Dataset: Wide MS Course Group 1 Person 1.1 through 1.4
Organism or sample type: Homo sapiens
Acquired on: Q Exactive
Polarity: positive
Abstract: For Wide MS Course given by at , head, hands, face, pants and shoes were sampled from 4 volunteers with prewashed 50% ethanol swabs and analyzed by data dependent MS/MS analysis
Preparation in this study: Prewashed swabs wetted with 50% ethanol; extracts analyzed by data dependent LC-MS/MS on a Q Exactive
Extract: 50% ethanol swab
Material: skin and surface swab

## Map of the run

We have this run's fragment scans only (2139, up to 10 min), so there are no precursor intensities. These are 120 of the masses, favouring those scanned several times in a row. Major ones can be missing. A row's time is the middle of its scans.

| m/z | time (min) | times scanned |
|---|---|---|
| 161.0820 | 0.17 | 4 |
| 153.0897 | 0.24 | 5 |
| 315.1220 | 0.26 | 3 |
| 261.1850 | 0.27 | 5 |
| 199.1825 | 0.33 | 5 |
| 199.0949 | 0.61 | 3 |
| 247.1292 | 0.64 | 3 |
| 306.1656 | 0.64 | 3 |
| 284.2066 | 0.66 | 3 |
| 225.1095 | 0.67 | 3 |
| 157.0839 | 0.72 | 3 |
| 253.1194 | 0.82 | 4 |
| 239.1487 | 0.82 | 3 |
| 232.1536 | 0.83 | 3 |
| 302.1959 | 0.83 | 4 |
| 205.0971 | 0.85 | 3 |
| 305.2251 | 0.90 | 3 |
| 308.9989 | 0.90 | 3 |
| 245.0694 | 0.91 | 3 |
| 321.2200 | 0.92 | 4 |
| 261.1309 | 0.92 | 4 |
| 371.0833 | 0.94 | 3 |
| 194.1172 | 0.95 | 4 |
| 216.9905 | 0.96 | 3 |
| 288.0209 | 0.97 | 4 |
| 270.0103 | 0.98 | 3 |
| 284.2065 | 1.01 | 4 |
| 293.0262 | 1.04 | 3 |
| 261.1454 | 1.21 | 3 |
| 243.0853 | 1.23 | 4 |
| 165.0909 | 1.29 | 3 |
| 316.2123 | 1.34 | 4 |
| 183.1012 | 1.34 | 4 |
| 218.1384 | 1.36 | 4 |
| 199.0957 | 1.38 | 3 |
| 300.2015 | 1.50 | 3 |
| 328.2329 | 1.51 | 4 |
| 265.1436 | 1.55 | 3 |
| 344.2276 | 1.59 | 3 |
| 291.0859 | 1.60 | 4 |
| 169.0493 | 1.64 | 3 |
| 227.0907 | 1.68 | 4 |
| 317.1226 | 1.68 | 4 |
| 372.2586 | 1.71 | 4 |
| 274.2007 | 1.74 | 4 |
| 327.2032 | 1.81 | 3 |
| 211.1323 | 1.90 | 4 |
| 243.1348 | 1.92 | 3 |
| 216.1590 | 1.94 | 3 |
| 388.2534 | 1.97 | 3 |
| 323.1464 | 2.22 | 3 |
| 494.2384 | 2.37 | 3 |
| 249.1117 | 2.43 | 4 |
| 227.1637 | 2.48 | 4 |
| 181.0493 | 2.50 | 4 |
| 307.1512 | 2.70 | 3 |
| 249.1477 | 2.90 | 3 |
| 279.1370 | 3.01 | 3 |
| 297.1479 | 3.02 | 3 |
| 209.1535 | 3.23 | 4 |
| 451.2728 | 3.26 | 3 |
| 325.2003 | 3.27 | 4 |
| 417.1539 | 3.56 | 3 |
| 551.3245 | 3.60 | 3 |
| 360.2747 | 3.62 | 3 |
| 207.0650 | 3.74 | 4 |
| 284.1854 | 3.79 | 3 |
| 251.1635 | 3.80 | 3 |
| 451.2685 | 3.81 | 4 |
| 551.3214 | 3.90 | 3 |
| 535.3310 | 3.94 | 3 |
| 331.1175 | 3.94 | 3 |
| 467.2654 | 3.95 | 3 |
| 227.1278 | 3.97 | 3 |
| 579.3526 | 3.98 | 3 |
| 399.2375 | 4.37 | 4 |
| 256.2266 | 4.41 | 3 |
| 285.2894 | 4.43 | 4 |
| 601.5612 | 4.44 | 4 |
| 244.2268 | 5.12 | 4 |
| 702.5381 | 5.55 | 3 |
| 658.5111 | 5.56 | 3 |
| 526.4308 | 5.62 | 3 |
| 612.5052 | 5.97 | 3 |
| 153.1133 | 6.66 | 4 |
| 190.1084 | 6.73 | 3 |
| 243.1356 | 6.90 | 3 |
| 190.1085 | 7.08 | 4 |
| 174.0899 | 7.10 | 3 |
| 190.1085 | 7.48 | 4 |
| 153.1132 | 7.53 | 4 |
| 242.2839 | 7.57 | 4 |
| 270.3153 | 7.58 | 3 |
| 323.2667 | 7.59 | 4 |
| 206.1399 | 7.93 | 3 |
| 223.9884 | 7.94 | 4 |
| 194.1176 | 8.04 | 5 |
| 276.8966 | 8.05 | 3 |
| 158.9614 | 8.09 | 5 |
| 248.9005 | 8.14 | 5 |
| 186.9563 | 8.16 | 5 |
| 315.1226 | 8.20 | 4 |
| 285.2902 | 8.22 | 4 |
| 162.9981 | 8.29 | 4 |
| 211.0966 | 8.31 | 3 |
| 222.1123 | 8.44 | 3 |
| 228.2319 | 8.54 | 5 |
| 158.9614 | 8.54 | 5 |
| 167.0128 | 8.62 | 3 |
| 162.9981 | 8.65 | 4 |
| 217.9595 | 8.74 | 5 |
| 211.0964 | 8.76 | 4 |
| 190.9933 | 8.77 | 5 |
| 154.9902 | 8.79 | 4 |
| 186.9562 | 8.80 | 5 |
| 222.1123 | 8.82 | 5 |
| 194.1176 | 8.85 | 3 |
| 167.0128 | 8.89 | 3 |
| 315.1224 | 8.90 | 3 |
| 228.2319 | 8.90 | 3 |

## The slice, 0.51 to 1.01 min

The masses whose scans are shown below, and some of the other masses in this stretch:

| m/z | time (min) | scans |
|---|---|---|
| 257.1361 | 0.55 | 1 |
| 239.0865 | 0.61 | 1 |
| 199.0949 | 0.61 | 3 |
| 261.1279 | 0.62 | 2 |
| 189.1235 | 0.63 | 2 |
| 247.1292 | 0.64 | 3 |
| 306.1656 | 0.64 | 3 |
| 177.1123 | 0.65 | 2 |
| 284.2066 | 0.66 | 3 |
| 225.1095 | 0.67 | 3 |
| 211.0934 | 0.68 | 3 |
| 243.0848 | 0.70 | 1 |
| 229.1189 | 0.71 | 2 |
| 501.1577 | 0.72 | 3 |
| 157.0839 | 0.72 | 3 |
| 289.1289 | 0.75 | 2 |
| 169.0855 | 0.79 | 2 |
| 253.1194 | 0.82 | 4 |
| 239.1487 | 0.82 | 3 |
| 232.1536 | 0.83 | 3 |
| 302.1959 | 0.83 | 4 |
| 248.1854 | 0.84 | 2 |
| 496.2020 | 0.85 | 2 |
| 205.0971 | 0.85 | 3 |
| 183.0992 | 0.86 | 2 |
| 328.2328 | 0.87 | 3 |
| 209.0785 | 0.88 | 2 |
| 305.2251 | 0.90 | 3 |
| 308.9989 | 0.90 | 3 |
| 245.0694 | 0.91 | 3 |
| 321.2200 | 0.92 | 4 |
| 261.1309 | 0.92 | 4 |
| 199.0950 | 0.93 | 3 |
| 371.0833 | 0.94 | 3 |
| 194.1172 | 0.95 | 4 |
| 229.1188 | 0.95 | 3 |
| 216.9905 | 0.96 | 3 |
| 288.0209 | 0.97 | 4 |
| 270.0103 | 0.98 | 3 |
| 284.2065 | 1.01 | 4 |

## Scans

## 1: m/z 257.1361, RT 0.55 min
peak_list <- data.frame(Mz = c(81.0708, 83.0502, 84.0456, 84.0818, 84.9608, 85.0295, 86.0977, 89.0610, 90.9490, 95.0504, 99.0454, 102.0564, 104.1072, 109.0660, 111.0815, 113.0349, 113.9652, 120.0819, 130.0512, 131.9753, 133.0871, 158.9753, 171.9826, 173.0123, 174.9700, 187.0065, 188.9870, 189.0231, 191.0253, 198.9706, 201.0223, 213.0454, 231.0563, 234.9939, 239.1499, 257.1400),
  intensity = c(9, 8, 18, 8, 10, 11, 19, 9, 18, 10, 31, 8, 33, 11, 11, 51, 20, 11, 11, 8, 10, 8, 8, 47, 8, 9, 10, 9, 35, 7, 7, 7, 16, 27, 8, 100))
Small ions: 104.1072 C5H14NO+. Possible markers: 104.1072 (choline).

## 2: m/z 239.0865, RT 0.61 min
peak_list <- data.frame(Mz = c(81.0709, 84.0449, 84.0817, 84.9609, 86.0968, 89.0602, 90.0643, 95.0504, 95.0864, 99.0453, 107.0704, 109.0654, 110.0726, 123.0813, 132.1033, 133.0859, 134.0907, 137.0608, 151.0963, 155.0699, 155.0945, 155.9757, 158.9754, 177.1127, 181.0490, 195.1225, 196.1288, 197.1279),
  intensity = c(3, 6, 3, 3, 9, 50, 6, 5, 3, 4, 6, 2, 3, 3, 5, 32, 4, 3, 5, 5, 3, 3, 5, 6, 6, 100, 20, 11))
Small ions: 107.0704 C4H11O3+, 86.0968 C5H12N+, 84.0449 C4H6NO+.

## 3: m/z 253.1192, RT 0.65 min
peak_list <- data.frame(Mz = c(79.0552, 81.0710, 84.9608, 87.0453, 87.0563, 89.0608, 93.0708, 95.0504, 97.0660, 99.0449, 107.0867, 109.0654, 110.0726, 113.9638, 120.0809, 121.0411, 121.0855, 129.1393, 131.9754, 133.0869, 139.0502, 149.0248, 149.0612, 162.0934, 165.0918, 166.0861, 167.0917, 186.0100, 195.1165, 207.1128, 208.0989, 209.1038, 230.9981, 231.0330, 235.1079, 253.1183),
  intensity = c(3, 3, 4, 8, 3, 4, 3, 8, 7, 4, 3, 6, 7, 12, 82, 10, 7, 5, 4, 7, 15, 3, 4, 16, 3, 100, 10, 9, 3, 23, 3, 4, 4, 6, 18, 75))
[M+H]+ of C12H16N2O4; probably Ser-phe, NC(CO)C(=O)NC(Cc1ccccc1)C(=O)O or a near isomer. (p = 0.84).
Annotated peaks: 99.0449 = C5H7O2+; 109.0654 = C7H9O+; 120.0809 = C8H10N+; 139.0502 = C6H7N2O2+; 166.0861 = C9H12NO2+ (loss of C3H5NO2); 207.1128 = C11H15N2O2+ (loss of CH2O2); 235.1079 = C12H15N2O3+ (loss of H2O); 253.1183 = C12H17N2O4+ (precursor)

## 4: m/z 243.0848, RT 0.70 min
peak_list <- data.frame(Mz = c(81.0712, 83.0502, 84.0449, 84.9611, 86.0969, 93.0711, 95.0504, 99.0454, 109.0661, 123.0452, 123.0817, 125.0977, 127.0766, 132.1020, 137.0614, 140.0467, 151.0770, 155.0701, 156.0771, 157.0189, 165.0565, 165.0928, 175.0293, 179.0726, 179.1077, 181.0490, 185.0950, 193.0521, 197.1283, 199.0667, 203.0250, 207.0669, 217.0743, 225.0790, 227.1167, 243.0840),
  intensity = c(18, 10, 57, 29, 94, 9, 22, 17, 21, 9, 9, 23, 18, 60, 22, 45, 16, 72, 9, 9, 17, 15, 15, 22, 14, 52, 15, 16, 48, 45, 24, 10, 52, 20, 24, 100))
Small ions: 155.0701 C8H11O3+, 84.0449 C4H6NO+. Possible markers: 84.0449 (glutamate or glutamine fragment).

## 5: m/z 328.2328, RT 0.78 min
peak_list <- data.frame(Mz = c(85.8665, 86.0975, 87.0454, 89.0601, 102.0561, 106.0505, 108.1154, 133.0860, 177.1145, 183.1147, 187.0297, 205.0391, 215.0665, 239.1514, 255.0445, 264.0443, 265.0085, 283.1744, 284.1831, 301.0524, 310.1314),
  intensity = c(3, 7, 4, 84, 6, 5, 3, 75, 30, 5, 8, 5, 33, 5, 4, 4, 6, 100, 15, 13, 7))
Tentative composition C14H34NO7+. A better scan would help confirm this. (p = 0.89).
Annotated peaks: 89.0601 = C4H9O2+; 133.0860 = C6H13O3+; 177.1145 = C11H15NO+•; 283.1744 = C12H27O7+ (loss of C2H7N)

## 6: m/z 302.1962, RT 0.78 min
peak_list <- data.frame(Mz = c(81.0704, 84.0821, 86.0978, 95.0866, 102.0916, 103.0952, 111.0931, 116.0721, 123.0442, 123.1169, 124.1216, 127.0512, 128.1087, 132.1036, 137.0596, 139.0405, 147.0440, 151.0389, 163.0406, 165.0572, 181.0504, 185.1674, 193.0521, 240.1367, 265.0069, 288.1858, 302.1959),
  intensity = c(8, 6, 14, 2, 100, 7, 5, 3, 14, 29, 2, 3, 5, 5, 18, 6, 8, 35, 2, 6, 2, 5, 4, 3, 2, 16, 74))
Tentatively CC1(C)CC(OC(=O)CCC(=O)O)CC(C)(C)N1CCO (C15H27NO5, [M+H]+). (p = 0.70).
Annotated peaks: 81.0704 = C6H9+; 102.0916 = C5H12NO+; 123.0442 = C7H7O2+; 123.1169 = C9H15+; 137.0596 = C8H9O2+; 147.0440 = C9H7O2+; 151.0389 = C8H7O3+; 302.1959 = C15H28NO5+ (precursor)
Ranked candidates for C15H27NO5 [M+H]+: CC1(C)CC(OC(=O)CCC(=O)O)CC(C)(C)N1CCO, p=70%; none of these, p=30%

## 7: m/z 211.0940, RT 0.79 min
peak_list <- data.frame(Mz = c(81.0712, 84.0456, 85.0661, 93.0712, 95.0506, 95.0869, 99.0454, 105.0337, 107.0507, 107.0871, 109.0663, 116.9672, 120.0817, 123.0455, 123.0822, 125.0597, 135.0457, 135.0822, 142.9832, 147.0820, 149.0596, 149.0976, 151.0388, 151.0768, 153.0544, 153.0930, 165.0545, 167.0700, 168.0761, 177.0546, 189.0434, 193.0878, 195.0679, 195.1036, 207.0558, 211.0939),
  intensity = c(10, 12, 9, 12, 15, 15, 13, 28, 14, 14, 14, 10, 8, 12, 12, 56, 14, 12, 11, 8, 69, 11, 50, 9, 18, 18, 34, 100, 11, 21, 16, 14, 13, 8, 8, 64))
Tentative composition C9H16NaO4+. Another ion of the same compound would help confirm this.

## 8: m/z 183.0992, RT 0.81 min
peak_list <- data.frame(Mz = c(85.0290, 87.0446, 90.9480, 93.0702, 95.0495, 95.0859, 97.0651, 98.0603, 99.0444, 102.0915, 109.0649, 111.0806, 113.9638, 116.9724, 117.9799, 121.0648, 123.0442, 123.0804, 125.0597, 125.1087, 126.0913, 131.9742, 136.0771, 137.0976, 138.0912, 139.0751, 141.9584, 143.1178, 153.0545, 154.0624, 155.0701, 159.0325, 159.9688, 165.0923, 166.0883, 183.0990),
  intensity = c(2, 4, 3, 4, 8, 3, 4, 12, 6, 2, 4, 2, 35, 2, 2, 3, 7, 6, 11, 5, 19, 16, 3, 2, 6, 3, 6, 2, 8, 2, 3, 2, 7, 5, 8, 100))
Ion formula C6H11N6O+; adduct and structure open.

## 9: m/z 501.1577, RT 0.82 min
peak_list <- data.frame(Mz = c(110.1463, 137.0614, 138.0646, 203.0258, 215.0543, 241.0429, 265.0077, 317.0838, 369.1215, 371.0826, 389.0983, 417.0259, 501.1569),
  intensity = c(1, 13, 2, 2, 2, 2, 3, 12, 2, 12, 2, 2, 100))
Ion formula C20H30NaO13+; adduct and structure open. A better scan would help confirm this.

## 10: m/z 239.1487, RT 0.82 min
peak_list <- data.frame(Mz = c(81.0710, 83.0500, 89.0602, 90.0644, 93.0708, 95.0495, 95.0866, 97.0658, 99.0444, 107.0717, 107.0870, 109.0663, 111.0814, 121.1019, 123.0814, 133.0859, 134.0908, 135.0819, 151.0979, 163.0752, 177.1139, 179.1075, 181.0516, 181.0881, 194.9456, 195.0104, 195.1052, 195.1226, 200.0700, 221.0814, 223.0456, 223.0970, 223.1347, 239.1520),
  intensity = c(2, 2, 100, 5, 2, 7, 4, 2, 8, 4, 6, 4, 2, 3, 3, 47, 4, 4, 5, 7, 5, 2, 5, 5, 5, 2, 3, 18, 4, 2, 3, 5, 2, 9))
Tentatively pentaethylene glycol, OCCOCCOCCOCCOCCO (C10H22O6, [M+H]+). A better scan would help confirm this. (p = 0.70).
Annotated peaks: 89.0602 = C4H9O2+; 95.0495 = C6H7O+; 99.0444 = C5H7O2+; 133.0859 = C6H13O3+; 195.1226 = C8H19O5+ (loss of C2H4O)
Ranked candidates for C10H22O6 [M+H]+: pentaethylene glycol, OCCOCCOCCOCCOCCO, p=70%; none of these, p=30%

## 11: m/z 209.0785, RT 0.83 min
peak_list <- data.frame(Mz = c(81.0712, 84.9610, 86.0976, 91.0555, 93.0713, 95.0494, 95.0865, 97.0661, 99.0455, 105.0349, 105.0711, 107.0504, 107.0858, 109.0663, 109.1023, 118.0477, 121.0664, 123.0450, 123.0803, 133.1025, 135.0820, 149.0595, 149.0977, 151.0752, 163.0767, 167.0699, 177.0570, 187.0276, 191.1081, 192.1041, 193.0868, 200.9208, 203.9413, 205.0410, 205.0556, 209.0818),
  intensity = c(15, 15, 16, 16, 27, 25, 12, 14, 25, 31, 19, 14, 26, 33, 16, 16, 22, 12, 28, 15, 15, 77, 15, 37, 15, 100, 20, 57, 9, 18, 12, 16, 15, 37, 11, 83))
Small ions: 107.0858 C8H11+, 95.0494 C6H7O+.

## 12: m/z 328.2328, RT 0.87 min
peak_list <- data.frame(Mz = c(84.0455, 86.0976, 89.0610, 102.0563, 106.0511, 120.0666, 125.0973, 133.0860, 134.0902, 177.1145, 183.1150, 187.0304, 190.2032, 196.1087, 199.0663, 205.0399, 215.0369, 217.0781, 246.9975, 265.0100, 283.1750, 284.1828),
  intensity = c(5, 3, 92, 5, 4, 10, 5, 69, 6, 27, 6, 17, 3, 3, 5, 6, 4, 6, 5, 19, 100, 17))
Tentative composition C14H34NO7+. A better scan would help confirm this. (p = 0.86).
Annotated peaks: 133.0860 = C6H13O3+; 177.1145 = C11H15NO+•; 283.1750 = C12H27O7+ (loss of C2H7N)

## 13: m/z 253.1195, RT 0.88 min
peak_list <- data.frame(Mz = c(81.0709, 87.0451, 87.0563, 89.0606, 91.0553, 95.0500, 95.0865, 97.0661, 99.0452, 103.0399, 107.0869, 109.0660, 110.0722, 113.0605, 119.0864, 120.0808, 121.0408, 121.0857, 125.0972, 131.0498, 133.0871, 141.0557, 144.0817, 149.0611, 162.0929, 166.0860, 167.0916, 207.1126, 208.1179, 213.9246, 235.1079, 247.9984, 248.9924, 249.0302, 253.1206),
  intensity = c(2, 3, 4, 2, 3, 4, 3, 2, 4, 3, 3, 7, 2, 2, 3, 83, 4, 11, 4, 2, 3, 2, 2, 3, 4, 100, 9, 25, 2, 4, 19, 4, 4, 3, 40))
[M+H]+ of C12H16N2O4; probably Ser-phe, NC(CO)C(=O)NC(Cc1ccccc1)C(=O)O or a near isomer. (p = 0.88).
Annotated peaks: 120.0808 = C8H10N+; 166.0860 = C9H12NO2+ (loss of C3H5NO2); 207.1126 = C11H15N2O2+ (loss of CH2O2); 235.1079 = C12H15N2O3+ (loss of H2O); 253.1206 = C12H17N2O4+ (precursor)

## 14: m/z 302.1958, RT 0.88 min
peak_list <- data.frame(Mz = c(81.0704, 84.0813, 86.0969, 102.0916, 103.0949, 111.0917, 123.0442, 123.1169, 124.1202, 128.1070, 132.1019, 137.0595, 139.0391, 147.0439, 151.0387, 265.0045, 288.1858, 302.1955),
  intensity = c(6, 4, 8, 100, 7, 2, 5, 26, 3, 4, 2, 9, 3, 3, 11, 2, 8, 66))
[M+H]+ of C15H27NO5, probably CC1(C)CC(OC(=O)CCC(=O)O)CC(C)(C)N1CCO. (p = 0.71).
Annotated peaks: 81.0704 = C6H9+; 86.0969 = C5H12N+; 102.0916 = C5H12NO+; 123.0442 = C7H7O2+; 123.1169 = C9H15+; 137.0595 = C8H9O2+; 151.0387 = C8H7O3+; 302.1955 = C15H28NO5+ (precursor)
Ranked candidates for C15H27NO5 [M+H]+: CC1(C)CC(OC(=O)CCC(=O)O)CC(C)(C)N1CCO, p=71%; none of these, p=29%

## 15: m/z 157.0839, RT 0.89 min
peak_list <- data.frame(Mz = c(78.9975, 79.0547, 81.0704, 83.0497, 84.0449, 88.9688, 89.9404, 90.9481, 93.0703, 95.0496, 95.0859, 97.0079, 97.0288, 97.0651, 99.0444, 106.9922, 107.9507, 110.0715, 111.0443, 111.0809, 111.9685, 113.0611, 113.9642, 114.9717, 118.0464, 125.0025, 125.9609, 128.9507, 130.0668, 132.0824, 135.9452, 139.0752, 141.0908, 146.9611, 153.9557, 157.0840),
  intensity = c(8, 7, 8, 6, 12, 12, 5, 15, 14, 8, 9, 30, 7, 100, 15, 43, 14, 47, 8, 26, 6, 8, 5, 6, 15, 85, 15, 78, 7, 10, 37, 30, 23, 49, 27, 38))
Tentative composition C6H14NaO3+. The call may need more than this one scan. Much of the strong signal is not assigned to this ion.

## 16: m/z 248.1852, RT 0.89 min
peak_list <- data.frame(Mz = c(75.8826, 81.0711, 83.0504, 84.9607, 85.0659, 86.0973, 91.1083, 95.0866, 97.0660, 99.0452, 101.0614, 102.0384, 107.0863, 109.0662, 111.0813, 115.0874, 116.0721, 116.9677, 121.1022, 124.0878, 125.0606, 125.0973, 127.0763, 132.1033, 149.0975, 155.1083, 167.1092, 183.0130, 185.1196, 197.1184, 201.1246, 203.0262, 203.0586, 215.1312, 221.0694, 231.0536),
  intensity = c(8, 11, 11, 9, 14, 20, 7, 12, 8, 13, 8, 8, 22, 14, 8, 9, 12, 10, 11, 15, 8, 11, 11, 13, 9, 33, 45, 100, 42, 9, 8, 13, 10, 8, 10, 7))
Tentative composition C12H26NO4+. Much of the strong signal is not assigned to this ion.

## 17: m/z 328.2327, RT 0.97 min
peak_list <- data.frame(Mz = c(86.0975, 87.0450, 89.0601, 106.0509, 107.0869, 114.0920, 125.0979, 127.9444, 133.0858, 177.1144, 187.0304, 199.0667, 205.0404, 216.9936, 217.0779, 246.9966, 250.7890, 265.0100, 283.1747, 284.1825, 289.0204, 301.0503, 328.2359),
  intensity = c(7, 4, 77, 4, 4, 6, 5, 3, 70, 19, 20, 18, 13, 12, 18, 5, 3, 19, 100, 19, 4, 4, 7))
Tentative composition C14H34NO7+. The call may need more than this one scan. (p = 0.58).
Annotated peaks: 89.0601 = C4H9O2+; 133.0858 = C6H13O3+; 177.1144 = C11H15NO+•; 283.1747 = C12H27O7+ (loss of C2H7N); 328.2359 = C14H34NO7+ (precursor)
Ranked candidates for C14H30O7 [M+NH4]+: CCC(CO)(CO)COCCOCCOCCOCCO, p=22%; none of these, p=78%

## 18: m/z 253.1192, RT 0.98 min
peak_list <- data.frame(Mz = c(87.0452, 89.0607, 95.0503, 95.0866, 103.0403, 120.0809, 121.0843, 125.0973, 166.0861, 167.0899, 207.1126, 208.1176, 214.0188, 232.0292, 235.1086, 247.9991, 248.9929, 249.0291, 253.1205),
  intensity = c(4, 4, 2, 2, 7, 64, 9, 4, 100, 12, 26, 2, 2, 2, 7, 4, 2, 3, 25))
Tentatively Ser-phe, NC(CO)C(=O)NC(Cc1ccccc1)C(=O)O or a related isomer (C12H16N2O4, [M+H]+). (p = 0.61). Likely class: Carboxylic acids and derivatives. A better scan would help confirm this.
Annotated peaks: 120.0809 = C8H10N+; 166.0861 = C9H12NO2+ (loss of C3H5NO2); 207.1126 = C11H15N2O2+ (loss of CH2O2); 235.1086 = C12H15N2O3+ (loss of H2O); 253.1205 = C12H17N2O4+ (precursor)

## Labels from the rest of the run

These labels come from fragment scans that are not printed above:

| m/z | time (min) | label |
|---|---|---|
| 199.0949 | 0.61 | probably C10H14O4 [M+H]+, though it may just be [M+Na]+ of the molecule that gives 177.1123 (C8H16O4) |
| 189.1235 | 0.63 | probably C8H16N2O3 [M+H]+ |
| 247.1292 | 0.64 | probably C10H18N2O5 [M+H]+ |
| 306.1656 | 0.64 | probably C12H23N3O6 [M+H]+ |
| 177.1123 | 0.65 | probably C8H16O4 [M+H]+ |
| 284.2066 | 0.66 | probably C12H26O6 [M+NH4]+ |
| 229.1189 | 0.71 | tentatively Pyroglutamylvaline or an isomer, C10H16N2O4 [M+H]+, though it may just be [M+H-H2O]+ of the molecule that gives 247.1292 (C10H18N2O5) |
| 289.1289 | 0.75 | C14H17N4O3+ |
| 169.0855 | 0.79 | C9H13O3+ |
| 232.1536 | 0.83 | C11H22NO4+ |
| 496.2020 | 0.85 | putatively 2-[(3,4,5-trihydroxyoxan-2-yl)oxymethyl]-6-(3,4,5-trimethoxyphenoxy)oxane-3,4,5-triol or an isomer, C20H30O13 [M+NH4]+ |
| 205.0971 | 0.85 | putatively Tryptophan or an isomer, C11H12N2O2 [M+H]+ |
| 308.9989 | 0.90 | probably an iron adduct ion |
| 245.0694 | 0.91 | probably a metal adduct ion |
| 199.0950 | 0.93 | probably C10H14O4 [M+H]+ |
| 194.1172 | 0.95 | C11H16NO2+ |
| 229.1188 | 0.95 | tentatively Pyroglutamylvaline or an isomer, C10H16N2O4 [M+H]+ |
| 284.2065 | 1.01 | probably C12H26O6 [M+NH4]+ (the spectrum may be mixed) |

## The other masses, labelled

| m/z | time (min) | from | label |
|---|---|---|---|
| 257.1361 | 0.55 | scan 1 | not assigned |
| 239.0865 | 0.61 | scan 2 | not assigned |
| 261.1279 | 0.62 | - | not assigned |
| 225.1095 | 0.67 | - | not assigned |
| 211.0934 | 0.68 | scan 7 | tentatively C9H16NaO4+ |
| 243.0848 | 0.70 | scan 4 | not assigned |
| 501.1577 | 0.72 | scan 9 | probably C20H30NaO13+ |
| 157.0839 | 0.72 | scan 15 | tentatively C6H14NaO3+ (the spectrum may be mixed) |
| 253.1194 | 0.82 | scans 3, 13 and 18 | likely Ser-phe or an isomer, C12H16N2O4 [M+H]+ |
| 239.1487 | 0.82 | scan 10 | tentatively pentaethylene glycol, C10H22O6 [M+H]+, usually a lab contaminant |
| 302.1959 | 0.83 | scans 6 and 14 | likely CC1(C)CC(OC(=O)CCC(=O)O)CC(C)(C)N1CCO, C15H27NO5 [M+H]+, usually a lab contaminant |
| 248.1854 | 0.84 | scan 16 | tentatively C12H26NO4+ (the spectrum may be mixed) |
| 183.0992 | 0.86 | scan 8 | probably C6H11N6O+ |
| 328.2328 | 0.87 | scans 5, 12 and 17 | tentatively C14H34NO7+ |
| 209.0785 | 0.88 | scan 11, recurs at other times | not assigned (perhaps background, or a peak's tail) |
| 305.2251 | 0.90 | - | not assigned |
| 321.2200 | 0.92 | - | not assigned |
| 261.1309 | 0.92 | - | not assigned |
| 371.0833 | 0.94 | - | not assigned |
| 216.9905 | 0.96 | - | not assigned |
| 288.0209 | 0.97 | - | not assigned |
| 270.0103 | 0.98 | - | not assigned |